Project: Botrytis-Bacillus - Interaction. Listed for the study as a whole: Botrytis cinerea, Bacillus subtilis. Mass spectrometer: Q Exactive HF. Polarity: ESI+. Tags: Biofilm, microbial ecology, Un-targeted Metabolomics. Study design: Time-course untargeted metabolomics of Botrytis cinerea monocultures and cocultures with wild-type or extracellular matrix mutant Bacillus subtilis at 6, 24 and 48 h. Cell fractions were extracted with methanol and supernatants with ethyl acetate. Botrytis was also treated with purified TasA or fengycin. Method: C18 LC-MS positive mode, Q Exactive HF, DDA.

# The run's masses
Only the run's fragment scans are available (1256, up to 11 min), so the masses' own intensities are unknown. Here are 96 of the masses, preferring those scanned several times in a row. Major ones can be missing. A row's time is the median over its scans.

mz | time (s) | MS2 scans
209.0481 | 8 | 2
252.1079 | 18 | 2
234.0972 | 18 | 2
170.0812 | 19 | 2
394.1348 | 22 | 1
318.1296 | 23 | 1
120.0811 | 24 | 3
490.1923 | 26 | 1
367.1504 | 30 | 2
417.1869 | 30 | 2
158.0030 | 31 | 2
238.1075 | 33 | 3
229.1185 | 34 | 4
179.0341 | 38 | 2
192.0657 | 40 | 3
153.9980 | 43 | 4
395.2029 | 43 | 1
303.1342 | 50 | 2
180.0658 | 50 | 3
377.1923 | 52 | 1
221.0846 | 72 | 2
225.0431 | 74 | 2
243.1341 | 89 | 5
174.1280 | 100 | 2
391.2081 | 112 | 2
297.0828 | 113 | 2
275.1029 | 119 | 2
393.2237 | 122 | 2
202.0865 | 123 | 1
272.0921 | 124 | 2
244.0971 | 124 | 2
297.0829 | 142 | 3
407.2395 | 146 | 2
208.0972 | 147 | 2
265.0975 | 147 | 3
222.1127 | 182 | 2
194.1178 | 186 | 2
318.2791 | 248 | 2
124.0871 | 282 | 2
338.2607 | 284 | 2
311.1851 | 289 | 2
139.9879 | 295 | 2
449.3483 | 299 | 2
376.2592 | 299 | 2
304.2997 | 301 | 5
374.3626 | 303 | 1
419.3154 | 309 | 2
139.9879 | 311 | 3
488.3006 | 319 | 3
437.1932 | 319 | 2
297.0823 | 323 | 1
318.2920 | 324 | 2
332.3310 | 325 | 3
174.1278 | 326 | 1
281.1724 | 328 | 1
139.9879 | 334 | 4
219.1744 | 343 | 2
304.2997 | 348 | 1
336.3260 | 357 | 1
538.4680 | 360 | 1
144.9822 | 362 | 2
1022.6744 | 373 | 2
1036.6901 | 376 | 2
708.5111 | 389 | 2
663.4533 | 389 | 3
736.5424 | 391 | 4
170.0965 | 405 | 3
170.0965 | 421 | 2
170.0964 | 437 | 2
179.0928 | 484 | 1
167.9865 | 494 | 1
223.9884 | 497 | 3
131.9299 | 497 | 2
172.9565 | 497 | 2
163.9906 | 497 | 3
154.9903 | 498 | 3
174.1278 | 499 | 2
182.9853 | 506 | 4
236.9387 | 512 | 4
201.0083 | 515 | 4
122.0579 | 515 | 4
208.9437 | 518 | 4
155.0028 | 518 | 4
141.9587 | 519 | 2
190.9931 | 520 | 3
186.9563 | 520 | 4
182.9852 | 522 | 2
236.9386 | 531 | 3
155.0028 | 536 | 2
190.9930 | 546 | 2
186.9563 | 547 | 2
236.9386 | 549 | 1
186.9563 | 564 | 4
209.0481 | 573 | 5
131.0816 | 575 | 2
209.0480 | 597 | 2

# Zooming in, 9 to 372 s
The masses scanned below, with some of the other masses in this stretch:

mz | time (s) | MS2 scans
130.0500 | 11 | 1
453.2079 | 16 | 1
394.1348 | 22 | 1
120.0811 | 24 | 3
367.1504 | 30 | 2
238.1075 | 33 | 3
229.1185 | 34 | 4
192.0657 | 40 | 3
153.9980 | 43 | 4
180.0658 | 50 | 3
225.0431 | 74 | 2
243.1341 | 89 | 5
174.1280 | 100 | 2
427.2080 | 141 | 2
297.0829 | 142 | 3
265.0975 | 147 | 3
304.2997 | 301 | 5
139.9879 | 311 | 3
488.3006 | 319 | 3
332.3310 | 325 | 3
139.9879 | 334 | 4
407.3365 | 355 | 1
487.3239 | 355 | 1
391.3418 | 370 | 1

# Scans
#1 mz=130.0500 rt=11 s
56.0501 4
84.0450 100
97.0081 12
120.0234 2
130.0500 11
C5H8NO3+; most likely C5H7NO3 as [M+H]+. No structure assigned. Estimated probability 0.80.
Peak assignments: m/z 130.0500 C5H8NO3+ (precursor) | m/z 84.0450 C4H6NO+
Ranked candidates for C5H7NO3 [M+H]+: Pyroglutamic acid, O=C1CCC(C(=O)O)N1 0.27 | 5-hydroxy-2,3-dihydro-1H-pyrrole-2-carboxylic acid, O=C(O)C1CC=C(O)N1 0.05 | 4-Oxoproline, O=C1CNC(C(=O)O)C1 0.05 | not listed 0.63

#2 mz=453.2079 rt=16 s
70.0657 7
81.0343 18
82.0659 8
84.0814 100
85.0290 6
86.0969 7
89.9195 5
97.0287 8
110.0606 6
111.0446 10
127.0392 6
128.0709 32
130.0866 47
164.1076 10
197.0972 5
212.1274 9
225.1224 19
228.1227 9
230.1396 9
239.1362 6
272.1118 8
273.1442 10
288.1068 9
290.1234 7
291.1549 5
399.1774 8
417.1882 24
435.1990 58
Tentative composition C18H33N2O11+. Estimated probability 0.68.
Peak assignments: m/z 435.1990 C18H31N2O10+ | m/z 417.1882 C18H29N2O9+ | m/z 399.1774 C18H27N2O8+ | m/z 291.1549 C12H23N2O6+ | m/z 290.1234 C12H20NO7+ | m/z 230.1396 C11H20NO4+ | m/z 228.1227 C11H18NO4+ | m/z 197.0972 C14H13O+ | m/z 164.1076 C10H14NO+ | m/z 130.0866 C6H12NO2+ | m/z 128.0709 C6H10NO2+ | m/z 127.0392 C6H7O3+ | m/z 111.0446 C6H7O2+ | m/z 110.0606 C6H8NO+ | m/z 97.0287 C5H5O2+ | m/z 86.0969 C5H12N+ | m/z 85.0290 C4H5O2+ | m/z 84.0814 C5H10N+ | m/z 82.0659 C5H8N+ | m/z 81.0343 C5H5O+ | m/z 70.0657 C4H8N+

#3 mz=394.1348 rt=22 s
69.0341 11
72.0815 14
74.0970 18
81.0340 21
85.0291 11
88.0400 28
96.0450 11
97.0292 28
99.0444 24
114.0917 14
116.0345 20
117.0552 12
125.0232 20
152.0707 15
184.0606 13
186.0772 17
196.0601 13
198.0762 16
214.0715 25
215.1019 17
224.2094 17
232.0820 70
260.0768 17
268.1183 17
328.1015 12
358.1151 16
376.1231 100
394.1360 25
Tentative composition C15H24NO11+. Estimated probability 0.89.
Peak assignments: m/z 394.1360 C15H24NO11+ (precursor) | m/z 358.1151 C15H20NO9+ | m/z 268.1183 C13H18NO5+ | m/z 260.0768 C10H14NO7+ | m/z 232.0820 C9H14NO6+ | m/z 214.0715 C9H12NO5+ | m/z 198.0762 C9H12NO4+ | m/z 196.0601 C9H10NO4+ | m/z 186.0772 C8H12NO4+ | m/z 184.0606 C8H10NO4+ | m/z 152.0707 C8H10NO2+ | m/z 125.0232 C6H5O3+ | m/z 117.0552 C5H9O3+ | m/z 116.0345 C4H6NO3+ | m/z 114.0917 C6H12NO+ | m/z 99.0444 C5H7O2+ | m/z 97.0292 C5H5O2+ | m/z 96.0450 C5H6NO+ | m/z 88.0400 C3H6NO2+ | m/z 85.0291 C4H5O2+ | m/z 81.0340 C5H5O+ | m/z 74.0970 C4H12N+ | m/z 72.0815 C4H10N+ | m/z 69.0341 C4H5O+

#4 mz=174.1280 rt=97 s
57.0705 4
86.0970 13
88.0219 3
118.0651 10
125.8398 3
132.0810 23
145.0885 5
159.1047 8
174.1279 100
Likely 2,2,4-Trimethyl-1,2-dihydroquinoline, CC1=CC(C)(C)Nc2ccccc21 or a close isomer (C12H15N, [M+H]+). Estimated probability 0.73.
Peak assignments: m/z 174.1279 C12H16N+ (precursor) | m/z 159.1047 C11H13N+• | m/z 145.0885 C10H11N+• | m/z 132.0810 C9H10N+ | m/z 118.0651 C8H8N+ | m/z 86.0970 C5H12N+ | m/z 57.0705 C4H9+
Ranked candidates for C12H15N [M+H]+: 2,2,4-Trimethyl-1,2-dihydroquinoline, CC1=CC(C)(C)Nc2ccccc21 0.48 | not listed 0.52

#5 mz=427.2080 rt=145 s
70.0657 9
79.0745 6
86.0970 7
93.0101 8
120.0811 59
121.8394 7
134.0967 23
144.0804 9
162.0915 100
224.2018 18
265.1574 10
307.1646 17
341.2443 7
C20H31N2O8+; most likely C20H30N2O8 as [M+H]+. No structure assigned. Estimated probability 0.84.
Peak assignments: m/z 224.2018 C14H26NO+ | m/z 162.0915 C10H12NO+ | m/z 144.0804 C10H10N+ | m/z 134.0967 C9H12N+ | m/z 120.0811 C8H10N+ | m/z 86.0970 C5H12N+ | m/z 70.0657 C4H8N+
Ranked candidates for C20H30N2O8 [M+H]+: CC(C)C(NC(=O)C(Cc1ccccc1)NC1OC(CO)C(O)C(O)C1O)C(=O)O (in silico) 0.16 | not listed 0.84

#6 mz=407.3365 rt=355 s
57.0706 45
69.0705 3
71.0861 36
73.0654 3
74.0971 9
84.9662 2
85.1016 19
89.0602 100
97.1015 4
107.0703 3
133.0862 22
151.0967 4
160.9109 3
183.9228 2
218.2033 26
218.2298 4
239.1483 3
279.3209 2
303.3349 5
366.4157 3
Likely Laureth-5, CCCCCCCCCCCCOCCOCCOCCOCCOCCO or a close isomer (C22H46O6, [M+H]+). Estimated probability 0.87. Class: Organooxygen compounds.
Peak assignments: m/z 218.2033 C16H26+• | m/z 151.0967 C6H15O4+ | m/z 97.1015 C7H13+ | m/z 85.1016 C6H13+ | m/z 71.0861 C5H11+ | m/z 57.0706 C4H9+

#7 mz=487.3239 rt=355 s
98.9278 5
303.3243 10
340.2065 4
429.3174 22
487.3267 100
Tentative composition C24H48NaO8+. This scan alone may not settle the call.

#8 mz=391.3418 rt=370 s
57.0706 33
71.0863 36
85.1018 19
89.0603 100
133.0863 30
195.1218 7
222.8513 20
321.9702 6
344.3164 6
Tentatively 2-[2-[2-(2-tetradecoxyethoxy)ethoxy]ethoxy]ethanol, CCCCCCCCCCCCCCOCCOCCOCCOCCO or a related isomer (C22H46O5, [M+H]+). Estimated probability 0.64. Class: Organooxygen compounds.
Peak assignments: m/z 85.1018 C6H13+ | m/z 71.0863 C5H11+ | m/z 57.0706 C4H9+

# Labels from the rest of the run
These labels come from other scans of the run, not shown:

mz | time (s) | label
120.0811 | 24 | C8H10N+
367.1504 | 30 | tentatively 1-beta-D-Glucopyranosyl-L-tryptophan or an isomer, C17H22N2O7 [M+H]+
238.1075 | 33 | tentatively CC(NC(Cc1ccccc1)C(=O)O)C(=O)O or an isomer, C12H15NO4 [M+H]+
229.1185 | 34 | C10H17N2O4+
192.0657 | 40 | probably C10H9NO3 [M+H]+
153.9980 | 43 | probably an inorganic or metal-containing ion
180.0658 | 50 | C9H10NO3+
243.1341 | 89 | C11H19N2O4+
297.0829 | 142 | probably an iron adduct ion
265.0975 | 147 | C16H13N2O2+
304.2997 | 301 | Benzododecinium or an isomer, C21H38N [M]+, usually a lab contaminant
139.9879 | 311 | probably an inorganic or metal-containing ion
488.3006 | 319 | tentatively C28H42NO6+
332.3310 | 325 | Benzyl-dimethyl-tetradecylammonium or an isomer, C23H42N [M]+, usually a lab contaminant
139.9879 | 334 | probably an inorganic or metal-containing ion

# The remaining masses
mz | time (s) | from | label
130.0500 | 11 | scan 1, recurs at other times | probably C5H7NO3 [M+H]+ (perhaps background, or a peak's tail)
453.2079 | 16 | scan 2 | tentatively C18H33N2O11+
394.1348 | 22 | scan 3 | tentatively C15H24NO11+
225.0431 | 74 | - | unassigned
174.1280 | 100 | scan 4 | likely 2,2,4-Trimethyl-1,2-dihydroquinoline or an isomer, C12H15N [M+H]+, usually a lab contaminant
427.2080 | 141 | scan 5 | probably C20H30N2O8 [M+H]+
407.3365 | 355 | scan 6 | likely Laureth-5 or an isomer, C22H46O6 [M+H]+, usually a lab contaminant
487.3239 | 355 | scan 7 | tentatively C24H48NaO8+
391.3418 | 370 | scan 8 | tentatively 2-[2-[2-(2-tetradecoxyethoxy)ethoxy]ethoxy]ethanol or an isomer, C22H46O5 [M+H]+, usually a lab contaminant